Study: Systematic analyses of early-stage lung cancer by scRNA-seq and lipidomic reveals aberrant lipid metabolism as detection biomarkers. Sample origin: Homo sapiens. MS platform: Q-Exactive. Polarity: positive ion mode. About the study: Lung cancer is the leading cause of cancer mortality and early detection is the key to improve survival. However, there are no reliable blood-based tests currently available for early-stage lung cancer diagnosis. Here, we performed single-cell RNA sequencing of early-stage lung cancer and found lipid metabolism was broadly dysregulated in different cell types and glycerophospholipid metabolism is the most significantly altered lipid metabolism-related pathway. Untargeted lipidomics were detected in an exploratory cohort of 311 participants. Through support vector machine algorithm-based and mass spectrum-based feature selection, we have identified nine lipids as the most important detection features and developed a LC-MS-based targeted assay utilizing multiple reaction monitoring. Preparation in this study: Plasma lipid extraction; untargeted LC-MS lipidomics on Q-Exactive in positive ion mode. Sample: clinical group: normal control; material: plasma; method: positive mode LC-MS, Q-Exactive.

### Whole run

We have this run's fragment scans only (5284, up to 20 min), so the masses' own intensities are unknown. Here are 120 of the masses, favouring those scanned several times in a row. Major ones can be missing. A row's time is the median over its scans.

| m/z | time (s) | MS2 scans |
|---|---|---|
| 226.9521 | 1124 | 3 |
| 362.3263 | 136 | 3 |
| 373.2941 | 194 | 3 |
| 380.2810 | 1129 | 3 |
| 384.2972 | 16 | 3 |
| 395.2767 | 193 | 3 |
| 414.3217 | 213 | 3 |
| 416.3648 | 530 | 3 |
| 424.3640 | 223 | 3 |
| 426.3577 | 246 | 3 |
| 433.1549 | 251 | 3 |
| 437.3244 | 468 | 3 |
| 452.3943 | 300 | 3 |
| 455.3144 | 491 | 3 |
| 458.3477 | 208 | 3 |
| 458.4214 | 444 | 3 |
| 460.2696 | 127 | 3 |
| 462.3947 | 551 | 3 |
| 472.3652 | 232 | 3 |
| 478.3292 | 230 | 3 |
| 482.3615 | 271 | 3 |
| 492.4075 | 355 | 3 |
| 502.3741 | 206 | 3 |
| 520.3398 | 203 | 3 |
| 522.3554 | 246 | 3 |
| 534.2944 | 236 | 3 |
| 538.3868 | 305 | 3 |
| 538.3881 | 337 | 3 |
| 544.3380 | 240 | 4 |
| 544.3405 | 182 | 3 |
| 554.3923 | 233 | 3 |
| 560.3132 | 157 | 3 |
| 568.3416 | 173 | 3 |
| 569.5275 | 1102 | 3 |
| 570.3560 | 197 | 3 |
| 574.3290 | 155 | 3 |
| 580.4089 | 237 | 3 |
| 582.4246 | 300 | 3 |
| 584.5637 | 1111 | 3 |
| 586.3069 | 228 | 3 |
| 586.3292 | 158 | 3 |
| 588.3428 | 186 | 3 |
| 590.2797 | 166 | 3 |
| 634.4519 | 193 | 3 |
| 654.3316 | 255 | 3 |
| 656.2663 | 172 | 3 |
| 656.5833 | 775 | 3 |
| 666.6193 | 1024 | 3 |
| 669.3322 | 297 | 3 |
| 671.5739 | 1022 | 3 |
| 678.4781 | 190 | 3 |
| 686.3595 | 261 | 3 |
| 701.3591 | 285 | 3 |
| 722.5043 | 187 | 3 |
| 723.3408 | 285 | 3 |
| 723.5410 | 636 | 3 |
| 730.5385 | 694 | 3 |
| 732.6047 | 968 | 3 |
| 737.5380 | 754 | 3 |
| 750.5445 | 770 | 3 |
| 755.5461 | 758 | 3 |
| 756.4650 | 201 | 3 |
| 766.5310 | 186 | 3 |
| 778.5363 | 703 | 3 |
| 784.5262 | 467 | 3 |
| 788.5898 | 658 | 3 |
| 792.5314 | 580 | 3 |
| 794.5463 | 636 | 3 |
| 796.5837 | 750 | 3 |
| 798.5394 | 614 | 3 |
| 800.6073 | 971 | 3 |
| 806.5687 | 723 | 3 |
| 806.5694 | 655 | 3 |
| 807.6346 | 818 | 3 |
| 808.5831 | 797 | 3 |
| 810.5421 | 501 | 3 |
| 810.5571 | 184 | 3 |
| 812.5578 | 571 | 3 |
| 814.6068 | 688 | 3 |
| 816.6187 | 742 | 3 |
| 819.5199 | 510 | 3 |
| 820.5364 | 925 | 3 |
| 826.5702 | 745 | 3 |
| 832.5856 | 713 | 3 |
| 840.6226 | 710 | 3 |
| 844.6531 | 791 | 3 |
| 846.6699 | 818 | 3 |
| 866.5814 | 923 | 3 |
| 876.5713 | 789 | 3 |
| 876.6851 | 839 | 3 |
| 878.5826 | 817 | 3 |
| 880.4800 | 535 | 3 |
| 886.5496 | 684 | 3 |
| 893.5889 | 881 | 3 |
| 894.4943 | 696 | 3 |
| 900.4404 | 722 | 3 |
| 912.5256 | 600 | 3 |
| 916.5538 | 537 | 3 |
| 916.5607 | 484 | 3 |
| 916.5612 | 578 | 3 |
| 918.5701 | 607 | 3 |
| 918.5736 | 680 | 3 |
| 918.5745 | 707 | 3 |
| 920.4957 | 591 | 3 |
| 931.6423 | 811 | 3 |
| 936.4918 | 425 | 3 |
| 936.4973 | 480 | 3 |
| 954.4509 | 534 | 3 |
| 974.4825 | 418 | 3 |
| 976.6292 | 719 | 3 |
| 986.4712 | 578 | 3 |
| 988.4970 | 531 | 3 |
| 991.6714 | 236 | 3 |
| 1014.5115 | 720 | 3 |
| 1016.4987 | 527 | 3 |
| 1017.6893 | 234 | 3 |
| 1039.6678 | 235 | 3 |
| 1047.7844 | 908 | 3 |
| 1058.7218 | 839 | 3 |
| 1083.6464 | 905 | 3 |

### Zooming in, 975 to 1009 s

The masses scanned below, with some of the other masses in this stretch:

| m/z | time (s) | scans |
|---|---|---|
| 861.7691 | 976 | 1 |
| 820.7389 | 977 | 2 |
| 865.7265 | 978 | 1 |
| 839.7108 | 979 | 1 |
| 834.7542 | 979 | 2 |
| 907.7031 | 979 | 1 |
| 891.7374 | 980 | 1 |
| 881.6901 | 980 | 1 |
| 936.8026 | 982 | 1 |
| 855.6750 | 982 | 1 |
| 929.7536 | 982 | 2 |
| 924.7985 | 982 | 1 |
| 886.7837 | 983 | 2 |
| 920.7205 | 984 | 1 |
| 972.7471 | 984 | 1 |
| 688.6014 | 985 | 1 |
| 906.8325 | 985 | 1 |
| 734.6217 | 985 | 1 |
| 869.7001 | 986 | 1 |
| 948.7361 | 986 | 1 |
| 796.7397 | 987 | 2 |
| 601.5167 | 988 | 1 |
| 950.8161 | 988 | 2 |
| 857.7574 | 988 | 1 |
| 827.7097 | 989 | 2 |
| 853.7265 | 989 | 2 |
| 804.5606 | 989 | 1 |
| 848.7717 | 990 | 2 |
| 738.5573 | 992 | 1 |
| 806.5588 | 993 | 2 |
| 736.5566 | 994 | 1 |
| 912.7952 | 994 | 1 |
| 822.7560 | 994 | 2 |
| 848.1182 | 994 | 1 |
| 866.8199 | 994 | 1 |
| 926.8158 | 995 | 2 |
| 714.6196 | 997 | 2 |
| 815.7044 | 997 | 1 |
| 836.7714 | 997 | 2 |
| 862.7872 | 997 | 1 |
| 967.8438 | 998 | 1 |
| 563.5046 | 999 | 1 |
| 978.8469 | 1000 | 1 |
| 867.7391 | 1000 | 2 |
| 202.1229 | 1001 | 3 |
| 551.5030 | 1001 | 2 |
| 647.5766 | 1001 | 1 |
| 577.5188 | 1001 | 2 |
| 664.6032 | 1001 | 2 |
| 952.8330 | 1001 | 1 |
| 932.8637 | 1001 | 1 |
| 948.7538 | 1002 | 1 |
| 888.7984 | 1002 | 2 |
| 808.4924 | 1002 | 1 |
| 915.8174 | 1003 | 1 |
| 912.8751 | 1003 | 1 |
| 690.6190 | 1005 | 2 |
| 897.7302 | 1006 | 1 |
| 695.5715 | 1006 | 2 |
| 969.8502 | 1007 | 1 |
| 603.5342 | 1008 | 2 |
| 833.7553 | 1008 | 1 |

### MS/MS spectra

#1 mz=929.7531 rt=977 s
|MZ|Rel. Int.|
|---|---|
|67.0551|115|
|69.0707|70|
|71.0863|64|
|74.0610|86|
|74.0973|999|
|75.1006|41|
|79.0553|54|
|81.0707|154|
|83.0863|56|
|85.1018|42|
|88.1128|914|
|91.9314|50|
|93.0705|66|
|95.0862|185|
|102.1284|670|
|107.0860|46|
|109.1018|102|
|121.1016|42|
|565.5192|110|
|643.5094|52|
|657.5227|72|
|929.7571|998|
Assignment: Tentative composition C59H102NaO6+. Much of the strong signal is not assigned to this ion.

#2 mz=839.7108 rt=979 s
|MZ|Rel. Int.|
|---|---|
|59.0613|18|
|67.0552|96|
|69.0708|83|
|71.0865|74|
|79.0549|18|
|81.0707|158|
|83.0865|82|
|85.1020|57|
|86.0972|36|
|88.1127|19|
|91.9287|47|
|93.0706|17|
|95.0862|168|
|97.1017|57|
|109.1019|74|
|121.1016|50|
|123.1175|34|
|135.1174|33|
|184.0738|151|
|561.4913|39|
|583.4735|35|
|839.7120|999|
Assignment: Fragments with one fitting formula: 135.1174 C10H15+, 123.1175 C9H15+, 121.1016 C9H13+, 109.1019 C8H13+, 97.1017 C7H13+, 95.0862 C7H11+, 93.0706 C7H9+, 88.1127 C5H14N+, 86.0972 C5H12N+, 85.1020 C6H13+, 83.0865 C6H11+, 81.0707 C6H9+, 79.0549 C6H7+, 71.0865 C5H11+, 69.0708 C5H9+, 67.0552 C5H7+, 59.0613 C2H7N2+. No confident formula. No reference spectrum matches.

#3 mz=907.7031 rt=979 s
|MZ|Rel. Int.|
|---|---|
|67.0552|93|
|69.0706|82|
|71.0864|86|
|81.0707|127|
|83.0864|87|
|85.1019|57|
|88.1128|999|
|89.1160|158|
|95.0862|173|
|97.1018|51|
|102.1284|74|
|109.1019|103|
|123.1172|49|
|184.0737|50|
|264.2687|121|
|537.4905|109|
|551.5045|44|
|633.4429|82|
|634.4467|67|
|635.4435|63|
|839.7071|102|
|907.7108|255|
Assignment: Fragments with one fitting formula: 109.1019 C8H13+, 102.1284 C6H16N+, 97.1018 C7H13+, 95.0862 C7H11+, 88.1128 C5H14N+, 85.1019 C6H13+, 83.0864 C6H11+, 81.0707 C6H9+, 71.0864 C5H11+, 69.0706 C5H9+, 67.0552 C5H7+. No confident formula. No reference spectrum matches.

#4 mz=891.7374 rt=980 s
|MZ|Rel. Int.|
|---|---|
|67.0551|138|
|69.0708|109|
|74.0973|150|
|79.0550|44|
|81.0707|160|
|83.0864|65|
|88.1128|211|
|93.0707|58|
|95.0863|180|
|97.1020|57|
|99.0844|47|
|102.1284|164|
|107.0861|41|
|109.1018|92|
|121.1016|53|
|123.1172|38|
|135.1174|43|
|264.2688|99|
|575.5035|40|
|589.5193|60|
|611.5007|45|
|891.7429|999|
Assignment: Composition C56H100NaO6+; not identified further. Likely class: Glycerolipids.
Assigned peaks:
- 67.0551 C5H7+
- 69.0708 C5H9+
- 79.0550 C6H7+
- 81.0707 C6H9+
- 83.0864 C6H11+
- 93.0707 C7H9+
- 95.0863 C7H11+
- 97.1020 C7H13+
- 107.0861 C8H11+
- 109.1018 C8H13+
- 121.1016 C9H13+
- 123.1172 C9H15+
- 135.1174 C10H15+
- 611.5007 C38H68NaO4+
- 891.7429 C56H100NaO6+ precursor

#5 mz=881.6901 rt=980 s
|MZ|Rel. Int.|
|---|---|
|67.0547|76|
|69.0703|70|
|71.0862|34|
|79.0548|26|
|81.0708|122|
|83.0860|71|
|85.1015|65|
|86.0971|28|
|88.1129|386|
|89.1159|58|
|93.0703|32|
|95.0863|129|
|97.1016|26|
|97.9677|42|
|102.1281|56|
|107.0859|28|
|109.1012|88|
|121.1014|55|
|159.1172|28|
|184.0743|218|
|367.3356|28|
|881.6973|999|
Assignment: Fragments with one fitting formula: 121.1014 C9H13+, 107.0859 C8H11+, 102.1281 C6H16N+, 97.1016 C7H13+, 95.0863 C7H11+, 93.0703 C7H9+, 88.1129 C5H14N+, 86.0971 C5H12N+, 85.1015 C6H13+, 83.0860 C6H11+, 81.0708 C6H9+, 79.0548 C6H7+, 71.0862 C5H11+, 69.0703 C5H9+, 67.0547 C5H7+. No confident formula. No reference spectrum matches.

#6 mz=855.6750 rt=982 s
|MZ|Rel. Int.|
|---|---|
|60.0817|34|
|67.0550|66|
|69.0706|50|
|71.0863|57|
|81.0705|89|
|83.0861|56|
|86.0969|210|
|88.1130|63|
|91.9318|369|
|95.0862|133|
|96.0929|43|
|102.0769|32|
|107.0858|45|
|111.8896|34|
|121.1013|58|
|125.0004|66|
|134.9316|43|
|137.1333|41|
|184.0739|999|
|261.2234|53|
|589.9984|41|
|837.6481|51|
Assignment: Fragments with one fitting formula: 95.0862 C7H11+, 88.1130 C5H14N+, 86.0969 C5H12N+, 83.0861 C6H11+, 81.0705 C6H9+, 71.0863 C5H11+, 69.0706 C5H9+, 67.0550 C5H7+. No confident formula. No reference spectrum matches.

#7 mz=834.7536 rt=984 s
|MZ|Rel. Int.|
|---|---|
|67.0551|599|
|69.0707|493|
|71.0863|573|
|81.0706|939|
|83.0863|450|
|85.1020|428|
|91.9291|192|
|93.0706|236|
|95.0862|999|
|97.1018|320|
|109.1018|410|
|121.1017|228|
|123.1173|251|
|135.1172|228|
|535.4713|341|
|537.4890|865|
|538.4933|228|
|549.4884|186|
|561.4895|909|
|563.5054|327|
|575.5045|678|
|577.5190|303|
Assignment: Lipid: TG 49:2 (C52H96O6, [M+NH4]+). Only the total of carbons and double bonds is known.
Assigned peaks:
- 67.0551 C5H7+
- 69.0707 C5H9+
- 71.0863 C5H11+
- 81.0706 C6H9+
- 83.0863 C6H11+
- 85.1020 C6H13+
- 93.0706 C7H9+
- 95.0862 C7H11+
- 97.1018 C7H13+
- 109.1018 C8H13+
- 121.1017 C9H13+
- 123.1173 C9H15+
- 135.1172 C10H15+
- 535.4713 C34H63O4+
- 537.4890 C34H65O4+
- 549.4884 C35H65O4+
- 561.4895 C36H65O4+
- 563.5054 C36H67O4+
- 575.5045 C37H67O4+
- 577.5190 C37H69O4+

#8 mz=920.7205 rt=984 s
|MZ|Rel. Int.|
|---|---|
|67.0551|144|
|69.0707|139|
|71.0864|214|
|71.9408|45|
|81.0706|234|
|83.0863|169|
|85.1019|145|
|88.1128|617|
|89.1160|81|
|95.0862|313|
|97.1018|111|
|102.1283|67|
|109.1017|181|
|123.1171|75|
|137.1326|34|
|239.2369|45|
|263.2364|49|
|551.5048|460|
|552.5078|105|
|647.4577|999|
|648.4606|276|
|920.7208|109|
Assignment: Fragments with one fitting formula: 123.1171 C9H15+, 109.1017 C8H13+, 102.1283 C6H16N+, 97.1018 C7H13+, 95.0862 C7H11+, 88.1128 C5H14N+, 85.1019 C6H13+, 83.0863 C6H11+, 81.0706 C6H9+, 71.0864 C5H11+, 69.0707 C5H9+, 67.0551 C5H7+. No confident formula. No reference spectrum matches.

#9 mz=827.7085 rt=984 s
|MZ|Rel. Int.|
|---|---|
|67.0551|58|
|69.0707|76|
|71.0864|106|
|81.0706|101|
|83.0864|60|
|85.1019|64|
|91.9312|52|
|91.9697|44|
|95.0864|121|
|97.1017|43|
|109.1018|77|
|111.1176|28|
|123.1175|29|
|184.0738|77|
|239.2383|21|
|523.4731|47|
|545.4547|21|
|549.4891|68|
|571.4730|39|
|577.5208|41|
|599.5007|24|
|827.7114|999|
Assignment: Fragments with one fitting formula: 123.1175 C9H15+, 111.1176 C8H15+, 109.1018 C8H13+, 97.1017 C7H13+, 95.0864 C7H11+, 85.1019 C6H13+, 83.0864 C6H11+, 81.0706 C6H9+, 71.0864 C5H11+, 69.0707 C5H9+, 67.0551 C5H7+. No confident formula. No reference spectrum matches.

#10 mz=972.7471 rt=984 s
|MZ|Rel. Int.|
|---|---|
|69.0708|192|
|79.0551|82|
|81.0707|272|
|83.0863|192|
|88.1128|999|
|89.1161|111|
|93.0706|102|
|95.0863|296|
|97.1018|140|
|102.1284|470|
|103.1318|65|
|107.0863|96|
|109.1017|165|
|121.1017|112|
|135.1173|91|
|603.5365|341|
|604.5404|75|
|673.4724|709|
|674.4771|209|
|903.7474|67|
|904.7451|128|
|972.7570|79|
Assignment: Fragments with one fitting formula: 135.1173 C10H15+, 121.1017 C9H13+, 109.1017 C8H13+, 107.0863 C8H11+, 102.1284 C6H16N+, 97.1018 C7H13+, 95.0863 C7H11+, 93.0706 C7H9+, 88.1128 C5H14N+, 83.0863 C6H11+, 81.0707 C6H9+, 79.0551 C6H7+, 69.0708 C5H9+. No confident formula. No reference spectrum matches.

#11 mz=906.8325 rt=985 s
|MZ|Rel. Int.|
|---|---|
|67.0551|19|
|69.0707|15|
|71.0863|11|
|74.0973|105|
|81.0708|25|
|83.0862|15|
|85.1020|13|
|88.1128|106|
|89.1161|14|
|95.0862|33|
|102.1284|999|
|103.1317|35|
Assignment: Fragments with one fitting formula: 102.1284 C6H16N+, 88.1128 C5H14N+, 74.0973 C4H12N+. No confident formula. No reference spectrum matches.

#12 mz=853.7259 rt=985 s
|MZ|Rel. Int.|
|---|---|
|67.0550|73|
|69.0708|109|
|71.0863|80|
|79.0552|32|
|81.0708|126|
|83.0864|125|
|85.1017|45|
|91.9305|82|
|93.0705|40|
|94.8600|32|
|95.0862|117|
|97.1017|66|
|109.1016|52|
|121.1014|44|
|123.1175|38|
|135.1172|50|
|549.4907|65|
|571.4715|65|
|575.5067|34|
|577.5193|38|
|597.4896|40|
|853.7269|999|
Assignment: Tentative composition C53H98NaO6+.
Assigned peaks:
- 67.0550 C5H7+
- 69.0708 C5H9+
- 71.0863 C5H11+
- 79.0552 C6H7+
- 81.0708 C6H9+
- 83.0864 C6H11+
- 85.1017 C6H13+
- 93.0705 C7H9+
- 95.0862 C7H11+
- 97.1017 C7H13+
- 109.1016 C8H13+
- 121.1014 C9H13+
- 123.1175 C9H15+
- 135.1172 C10H15+
- 597.4896 C37H66NaO4+
- 853.7269 C53H98NaO6+ precursor

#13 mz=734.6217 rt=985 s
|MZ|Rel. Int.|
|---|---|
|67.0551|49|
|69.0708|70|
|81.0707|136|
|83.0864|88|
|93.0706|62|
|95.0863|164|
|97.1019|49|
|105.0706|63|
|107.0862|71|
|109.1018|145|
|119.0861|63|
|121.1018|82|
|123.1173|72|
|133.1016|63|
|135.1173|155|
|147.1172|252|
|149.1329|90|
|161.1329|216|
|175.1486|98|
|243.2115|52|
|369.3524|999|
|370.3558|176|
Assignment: Fragments with one fitting formula: 149.1329 C11H17+, 147.1172 C11H15+, 135.1173 C10H15+, 133.1016 C10H13+, 123.1173 C9H15+, 121.1018 C9H13+, 119.0861 C9H11+, 109.1018 C8H13+, 107.0862 C8H11+, 105.0706 C8H9+, 95.0863 C7H11+, 93.0706 C7H9+, 83.0864 C6H11+, 81.0707 C6H9+, 69.0708 C5H9+. No confident formula. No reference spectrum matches.

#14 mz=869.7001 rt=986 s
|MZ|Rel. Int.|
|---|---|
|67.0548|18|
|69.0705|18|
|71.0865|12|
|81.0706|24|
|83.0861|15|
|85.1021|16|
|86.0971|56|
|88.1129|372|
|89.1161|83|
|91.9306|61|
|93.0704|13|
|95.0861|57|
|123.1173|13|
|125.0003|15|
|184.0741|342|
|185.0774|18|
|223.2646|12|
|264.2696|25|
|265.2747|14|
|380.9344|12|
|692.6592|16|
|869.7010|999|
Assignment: Fragments with one fitting formula: 95.0861 C7H11+, 88.1129 C5H14N+, 86.0971 C5H12N+, 81.0706 C6H9+. No confident formula. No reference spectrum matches.

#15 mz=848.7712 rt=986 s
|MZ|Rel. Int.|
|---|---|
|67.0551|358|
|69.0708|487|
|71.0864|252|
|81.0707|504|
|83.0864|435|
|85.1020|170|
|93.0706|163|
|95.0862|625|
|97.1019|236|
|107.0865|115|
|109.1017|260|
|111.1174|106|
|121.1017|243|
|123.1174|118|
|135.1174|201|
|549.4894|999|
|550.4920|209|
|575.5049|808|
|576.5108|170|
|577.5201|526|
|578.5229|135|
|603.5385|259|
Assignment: [M+NH4]+ of TG 50:2, C53H98O6 (rule-based lipid annotation).
Assigned peaks:
- 67.0551 C5H7+
- 69.0708 C5H9+
- 71.0864 C5H11+
- 81.0707 C6H9+
- 83.0864 C6H11+
- 85.1020 C6H13+
- 93.0706 C7H9+
- 95.0862 C7H11+
- 97.1019 C7H13+
- 107.0865 C8H11+
- 109.1017 C8H13+
- 111.1174 C8H15+
- 121.1017 C9H13+
- 123.1174 C9H15+
- 135.1174 C10H15+
- 549.4894 C35H65O4+
- 575.5049 C37H67O4+
- 577.5201 C37H69O4+
- 603.5385 C39H71O4+

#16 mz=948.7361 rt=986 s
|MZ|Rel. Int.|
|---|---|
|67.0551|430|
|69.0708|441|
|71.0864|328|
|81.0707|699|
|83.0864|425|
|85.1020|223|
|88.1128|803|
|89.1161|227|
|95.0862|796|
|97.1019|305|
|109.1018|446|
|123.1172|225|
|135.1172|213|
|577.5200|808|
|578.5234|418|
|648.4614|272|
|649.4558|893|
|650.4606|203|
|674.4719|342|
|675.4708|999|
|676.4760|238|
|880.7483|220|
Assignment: Fragments with one fitting formula: 135.1172 C10H15+, 123.1172 C9H15+, 109.1018 C8H13+, 97.1019 C7H13+, 95.0862 C7H11+, 88.1128 C5H14N+, 85.1020 C6H13+, 83.0864 C6H11+, 81.0707 C6H9+, 71.0864 C5H11+, 69.0708 C5H9+, 67.0551 C5H7+. No confident formula. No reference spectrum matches.

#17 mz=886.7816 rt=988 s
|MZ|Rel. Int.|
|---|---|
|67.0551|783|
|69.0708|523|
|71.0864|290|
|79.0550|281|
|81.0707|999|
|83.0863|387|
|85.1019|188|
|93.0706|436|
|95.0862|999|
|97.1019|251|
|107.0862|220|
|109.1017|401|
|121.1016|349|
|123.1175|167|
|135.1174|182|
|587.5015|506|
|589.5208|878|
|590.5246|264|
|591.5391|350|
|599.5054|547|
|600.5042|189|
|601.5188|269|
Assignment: [M+NH4]+ of TG 53:4, C56H100O6 (rule-based lipid annotation).
Assigned peaks:
- 67.0551 C5H7+
- 69.0708 C5H9+
- 71.0864 C5H11+
- 79.0550 C6H7+
- 81.0707 C6H9+
- 83.0863 C6H11+
- 85.1019 C6H13+
- 93.0706 C7H9+
- 95.0862 C7H11+
- 97.1019 C7H13+
- 107.0862 C8H11+
- 109.1017 C8H13+
- 121.1016 C9H13+
- 123.1175 C9H15+
- 135.1174 C10H15+
- 589.5208 C38H69O4+
- 591.5391 C38H71O4+
- 599.5054 C39H67O4+
- 600.5042 C38H66NO4+
- 601.5188 C39H69O4+

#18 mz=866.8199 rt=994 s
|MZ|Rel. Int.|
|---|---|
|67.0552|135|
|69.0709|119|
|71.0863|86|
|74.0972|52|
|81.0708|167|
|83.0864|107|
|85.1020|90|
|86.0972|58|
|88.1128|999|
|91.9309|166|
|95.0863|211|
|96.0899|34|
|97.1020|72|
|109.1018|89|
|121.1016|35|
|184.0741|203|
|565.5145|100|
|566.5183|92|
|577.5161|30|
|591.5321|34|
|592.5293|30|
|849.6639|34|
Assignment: Composition C54H108NO6+; not identified further. Likely class: Glycerolipids.
Assigned peaks:
- 67.0552 C5H7+
- 69.0709 C5H9+
- 71.0863 C5H11+
- 81.0708 C6H9+
- 83.0864 C6H11+
- 85.1020 C6H13+
- 95.0863 C7H11+
- 97.1020 C7H13+
- 109.1018 C8H13+
- 566.5183 C35H68NO4+

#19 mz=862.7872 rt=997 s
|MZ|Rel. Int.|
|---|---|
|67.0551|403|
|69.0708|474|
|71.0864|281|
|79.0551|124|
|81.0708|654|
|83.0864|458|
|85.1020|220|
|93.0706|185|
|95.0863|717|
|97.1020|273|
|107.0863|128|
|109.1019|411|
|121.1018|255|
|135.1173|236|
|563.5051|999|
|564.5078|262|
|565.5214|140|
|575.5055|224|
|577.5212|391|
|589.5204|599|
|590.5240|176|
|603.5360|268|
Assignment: Level 3: TG 51:2 | C54H100O6 | [M+NH4]+. Only the total of carbons and double bonds is known.
Assigned peaks:
- 67.0551 C5H7+
- 69.0708 C5H9+
- 71.0864 C5H11+
- 79.0551 C6H7+
- 81.0708 C6H9+
- 83.0864 C6H11+
- 85.1020 C6H13+
- 93.0706 C7H9+
- 95.0863 C7H11+
- 97.1020 C7H13+
- 107.0863 C8H11+
- 109.1019 C8H13+
- 121.1018 C9H13+
- 135.1173 C10H15+
- 563.5051 C36H67O4+
- 565.5214 C36H69O4+
- 575.5055 C37H67O4+
- 577.5212 C37H69O4+
- 589.5204 C38H69O4+
- 603.5360 C39H71O4+

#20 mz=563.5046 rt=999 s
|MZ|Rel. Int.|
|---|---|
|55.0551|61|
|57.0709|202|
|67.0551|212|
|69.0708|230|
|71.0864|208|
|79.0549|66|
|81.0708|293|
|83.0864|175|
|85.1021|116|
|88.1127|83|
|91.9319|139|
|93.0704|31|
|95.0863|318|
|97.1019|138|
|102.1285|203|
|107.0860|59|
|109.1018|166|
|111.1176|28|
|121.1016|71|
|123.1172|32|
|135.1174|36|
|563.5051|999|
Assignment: Likely formula C36H68O5 ([M+H-H2O]+, ion C36H67O4+). Likely class: Glycerolipids.
Assigned peaks:
- 55.0551 C4H7+
- 57.0709 C4H9+
- 67.0551 C5H7+
- 69.0708 C5H9+
- 71.0864 C5H11+
- 79.0549 C6H7+
- 81.0708 C6H9+
- 83.0864 C6H11+
- 85.1021 C6H13+
- 93.0704 C7H9+
- 95.0863 C7H11+
- 97.1019 C7H13+
- 107.0860 C8H11+
- 109.1018 C8H13+
- 111.1176 C8H15+
- 121.1016 C9H13+
- 123.1172 C9H15+
- 135.1174 C10H15+
- 563.5051 C36H67O4+ precursor

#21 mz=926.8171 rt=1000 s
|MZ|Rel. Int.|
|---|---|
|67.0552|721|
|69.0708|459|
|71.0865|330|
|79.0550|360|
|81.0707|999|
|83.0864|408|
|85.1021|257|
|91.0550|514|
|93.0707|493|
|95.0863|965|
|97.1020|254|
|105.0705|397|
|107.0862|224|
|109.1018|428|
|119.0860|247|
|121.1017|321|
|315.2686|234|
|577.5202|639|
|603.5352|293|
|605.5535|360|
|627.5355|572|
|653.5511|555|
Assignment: triacylglycerol; TG 56:5; C59H104O6; [M+NH4]+. Only the total of carbons and double bonds is known.
Assigned peaks:
- 67.0552 C5H7+
- 69.0708 C5H9+
- 71.0865 C5H11+
- 79.0550 C6H7+
- 81.0707 C6H9+
- 83.0864 C6H11+
- 85.1021 C6H13+
- 91.0550 C7H7+
- 93.0707 C7H9+
- 95.0863 C7H11+
- 97.1020 C7H13+
- 105.0705 C8H9+
- 107.0862 C8H11+
- 109.1018 C8H13+
- 119.0860 C9H11+
- 121.1017 C9H13+
- 315.2686 C22H35O+
- 577.5202 C37H69O4+
- 603.5352 C39H71O4+
- 605.5535 C39H73O4+
- 627.5355 C41H71O4+
- 653.5511 C43H73O4+

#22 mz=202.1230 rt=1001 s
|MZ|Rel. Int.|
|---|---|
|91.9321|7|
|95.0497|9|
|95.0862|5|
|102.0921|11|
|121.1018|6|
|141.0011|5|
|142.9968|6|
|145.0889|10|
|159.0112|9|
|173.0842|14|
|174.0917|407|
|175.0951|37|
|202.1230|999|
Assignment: Likely formula C13H15NO ([M+H]+, ion C13H16NO+). Likely class: Quinolines and derivatives.
Assigned peaks:
- 174.0917 C11H12NO+
- 202.1230 C13H16NO+ precursor
Ranked candidates for C13H15NO [M+H]+:
- 6-ethoxy-2,4-dimethylquinoline, CCOc1ccc2nc(C)cc(C)c2c1 (0.45)
- none of these (0.55)

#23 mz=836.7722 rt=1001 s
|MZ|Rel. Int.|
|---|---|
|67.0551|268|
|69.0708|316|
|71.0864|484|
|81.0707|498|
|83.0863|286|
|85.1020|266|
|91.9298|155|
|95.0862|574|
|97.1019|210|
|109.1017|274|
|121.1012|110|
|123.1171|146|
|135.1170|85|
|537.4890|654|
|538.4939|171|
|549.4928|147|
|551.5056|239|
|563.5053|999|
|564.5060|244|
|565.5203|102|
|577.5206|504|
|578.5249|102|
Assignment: Composition C52H102NO6+; not identified further. Likely class: Glycerolipids.
Assigned peaks:
- 67.0551 C5H7+
- 69.0708 C5H9+
- 71.0864 C5H11+
- 81.0707 C6H9+
- 83.0863 C6H11+
- 85.1020 C6H13+
- 95.0862 C7H11+
- 97.1019 C7H13+
- 109.1017 C8H13+
- 121.1012 C9H13+
- 123.1171 C9H15+
- 135.1170 C10H15+
- 537.4890 C34H65O4+
- 549.4928 C35H65O4+
- 551.5056 C35H67O4+
- 563.5053 C36H67O4+
- 565.5203 C36H69O4+
- 577.5206 C37H69O4+

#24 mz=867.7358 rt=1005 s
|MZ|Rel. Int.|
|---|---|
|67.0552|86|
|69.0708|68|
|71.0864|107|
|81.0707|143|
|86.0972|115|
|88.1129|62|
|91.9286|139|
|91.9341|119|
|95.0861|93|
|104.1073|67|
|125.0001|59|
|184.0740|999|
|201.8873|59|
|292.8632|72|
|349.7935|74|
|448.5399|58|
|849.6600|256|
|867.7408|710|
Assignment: Appears at about the same time as scan 19, and the two masses fit one molecule, C54H100O6, as [M+NH4]+ there and [M+Na]+ here. Without that clue: Level 3: SM 46:3;O2 | C51H99N2O6P | [M+H]+. Sum composition; the individual chains are not resolved.
Assigned peaks:
- 67.0552 C5H7+
- 69.0708 C5H9+
- 71.0864 C5H11+
- 81.0707 C6H9+
- 86.0972 C5H12N+
- 88.1129 C5H14N+
- 95.0861 C7H11+
- 104.1073 C5H14NO+
- 867.7408 C51H100N2O6P+ precursor

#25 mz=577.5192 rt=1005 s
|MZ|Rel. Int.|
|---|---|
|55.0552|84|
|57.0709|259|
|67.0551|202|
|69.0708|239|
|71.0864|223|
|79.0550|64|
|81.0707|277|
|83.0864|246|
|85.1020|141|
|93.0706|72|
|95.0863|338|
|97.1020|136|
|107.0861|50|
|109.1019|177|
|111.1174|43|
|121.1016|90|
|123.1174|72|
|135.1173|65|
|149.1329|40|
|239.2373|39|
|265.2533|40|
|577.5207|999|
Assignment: Composition C37H69O4+; not identified further. Likely class: Glycerolipids.
Assigned peaks:
- 55.0552 C4H7+
- 57.0709 C4H9+
- 67.0551 C5H7+
- 69.0708 C5H9+
- 71.0864 C5H11+
- 79.0550 C6H7+
- 81.0707 C6H9+
- 83.0864 C6H11+
- 85.1020 C6H13+
- 93.0706 C7H9+
- 95.0863 C7H11+
- 97.1020 C7H13+
- 107.0861 C8H11+
- 109.1019 C8H13+
- 111.1174 C8H15+
- 121.1016 C9H13+
- 123.1174 C9H15+
- 135.1173 C10H15+
- 149.1329 C11H17+
- 239.2373 C16H31O+
- 265.2533 C18H33O+
- 577.5207 C37H69O4+ precursor

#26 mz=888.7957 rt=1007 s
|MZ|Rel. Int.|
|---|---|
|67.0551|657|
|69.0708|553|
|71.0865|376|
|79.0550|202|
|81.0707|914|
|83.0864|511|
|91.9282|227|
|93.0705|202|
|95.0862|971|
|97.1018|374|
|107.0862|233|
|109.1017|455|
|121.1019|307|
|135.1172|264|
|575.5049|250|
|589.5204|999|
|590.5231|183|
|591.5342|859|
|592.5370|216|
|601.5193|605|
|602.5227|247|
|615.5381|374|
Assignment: Likely formula C56H102O6 ([M+NH4]+, ion C56H106NO6+). Likely class: Glycerolipids.
Assigned peaks:
- 67.0551 C5H7+
- 69.0708 C5H9+
- 71.0865 C5H11+
- 79.0550 C6H7+
- 81.0707 C6H9+
- 83.0864 C6H11+
- 93.0705 C7H9+
- 95.0862 C7H11+
- 97.1018 C7H13+
- 107.0862 C8H11+
- 109.1017 C8H13+
- 121.1019 C9H13+
- 135.1172 C10H15+
- 575.5049 C37H67O4+
- 589.5204 C38H69O4+
- 591.5342 C38H71O4+
- 601.5193 C39H69O4+
- 615.5381 C40H71O4+

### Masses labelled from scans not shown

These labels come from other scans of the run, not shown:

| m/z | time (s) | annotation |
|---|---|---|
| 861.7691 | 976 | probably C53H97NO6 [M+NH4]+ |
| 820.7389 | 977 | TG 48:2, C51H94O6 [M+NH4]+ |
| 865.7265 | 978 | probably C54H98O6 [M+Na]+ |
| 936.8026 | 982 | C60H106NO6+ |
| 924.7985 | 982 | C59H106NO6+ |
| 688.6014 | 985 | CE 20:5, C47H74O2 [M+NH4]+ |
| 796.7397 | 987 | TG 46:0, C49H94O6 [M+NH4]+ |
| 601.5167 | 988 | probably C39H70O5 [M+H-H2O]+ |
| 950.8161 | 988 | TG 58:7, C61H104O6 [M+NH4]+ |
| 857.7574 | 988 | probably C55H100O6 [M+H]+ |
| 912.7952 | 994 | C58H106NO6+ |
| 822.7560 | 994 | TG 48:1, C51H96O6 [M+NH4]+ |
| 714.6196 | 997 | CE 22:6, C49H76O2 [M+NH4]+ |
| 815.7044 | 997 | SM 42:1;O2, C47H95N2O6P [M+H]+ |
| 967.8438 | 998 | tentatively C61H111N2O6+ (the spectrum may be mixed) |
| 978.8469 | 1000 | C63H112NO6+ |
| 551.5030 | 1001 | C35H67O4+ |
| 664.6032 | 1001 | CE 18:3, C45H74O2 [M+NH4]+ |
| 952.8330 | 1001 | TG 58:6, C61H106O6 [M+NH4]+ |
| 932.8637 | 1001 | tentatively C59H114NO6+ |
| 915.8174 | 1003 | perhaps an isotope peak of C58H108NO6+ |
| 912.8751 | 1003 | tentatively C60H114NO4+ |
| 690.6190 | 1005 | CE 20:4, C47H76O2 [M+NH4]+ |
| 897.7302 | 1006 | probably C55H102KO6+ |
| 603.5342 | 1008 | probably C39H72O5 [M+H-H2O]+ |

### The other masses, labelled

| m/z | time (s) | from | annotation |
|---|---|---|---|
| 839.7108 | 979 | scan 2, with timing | probably [M+Na]+ of the molecule that gives 834.7542 (TG 49:2) |
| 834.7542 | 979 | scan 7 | TG 49:2, C52H96O6 [M+NH4]+ |
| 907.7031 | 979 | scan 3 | unassigned |
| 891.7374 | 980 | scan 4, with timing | probably [M+Na]+ of the molecule that gives 886.7837 (TG 53:4) |
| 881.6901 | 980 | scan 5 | unassigned |
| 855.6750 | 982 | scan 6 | unassigned |
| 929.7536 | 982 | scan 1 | tentatively C59H102NaO6+ (the spectrum may be mixed) |
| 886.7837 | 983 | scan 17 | TG 53:4, C56H100O6 [M+NH4]+ |
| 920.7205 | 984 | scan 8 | unassigned |
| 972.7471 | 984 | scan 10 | unassigned |
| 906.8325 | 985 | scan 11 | unassigned |
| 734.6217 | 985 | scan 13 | unassigned |
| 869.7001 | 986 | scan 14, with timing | probably [M+K]+ of the molecule that gives 848.7717 (TG 50:2) |
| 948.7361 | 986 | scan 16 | unassigned |
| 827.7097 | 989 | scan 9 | unassigned |
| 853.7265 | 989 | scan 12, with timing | probably [M+Na]+ of the molecule that gives 848.7717 (TG 50:2) |
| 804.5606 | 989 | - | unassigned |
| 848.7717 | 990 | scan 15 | TG 50:2, C53H98O6 [M+NH4]+ |
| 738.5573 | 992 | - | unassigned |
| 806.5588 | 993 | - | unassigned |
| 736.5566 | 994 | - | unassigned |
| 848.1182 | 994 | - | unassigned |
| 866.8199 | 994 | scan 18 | C54H108NO6+ |
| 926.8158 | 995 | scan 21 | TG 56:5, C59H104O6 [M+NH4]+ |
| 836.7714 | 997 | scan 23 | C52H102NO6+ |
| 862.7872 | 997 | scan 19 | TG 51:2, C54H100O6 [M+NH4]+ |
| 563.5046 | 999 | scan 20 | probably C36H68O5 [M+H-H2O]+ |
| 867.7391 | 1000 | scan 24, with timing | SM 46:3;O2, C51H99N2O6P [M+H]+, though it may just be [M+Na]+ of the molecule that gives 862.7872 (TG 51:2) |
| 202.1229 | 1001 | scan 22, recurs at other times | probably C13H15NO [M+H]+ (perhaps background, or a peak's tail) |
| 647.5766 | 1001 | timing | probably [M+H]+ of the molecule that gives 664.6032 (CE 18:3) |
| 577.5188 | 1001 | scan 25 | C37H69O4+ |
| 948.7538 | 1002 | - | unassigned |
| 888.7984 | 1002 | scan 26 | probably C56H102O6 [M+NH4]+ |
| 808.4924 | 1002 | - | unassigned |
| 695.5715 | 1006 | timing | probably [M+Na]+ of the molecule that gives 690.6190 (CE 20:4) |
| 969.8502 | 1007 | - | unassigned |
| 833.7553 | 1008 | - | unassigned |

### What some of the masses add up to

- At 979 s, 2 masses probably come from one molecule, TG 49:2 (C52H96O6): 834.7542 [M+NH4]+ and 839.7108 [M+Na]+.
- At 983 s, 2 masses probably come from one molecule, TG 53:4 (C56H100O6): 886.7837 [M+NH4]+ and 891.7374 [M+Na]+.
- At 990 s, 3 masses probably come from one molecule, TG 50:2 (C53H98O6): 848.7717 [M+NH4]+, 853.7265 [M+Na]+ and 869.7001 [M+K]+.
- At 1001 s, 2 masses probably come from one molecule, CE 18:3 (C45H74O2): 664.6032 [M+NH4]+ and 647.5766 [M+H]+.
- At 1005 s, 2 masses probably come from one molecule, CE 20:4 (C47H76O2): 690.6190 [M+NH4]+ and 695.5715 [M+Na]+.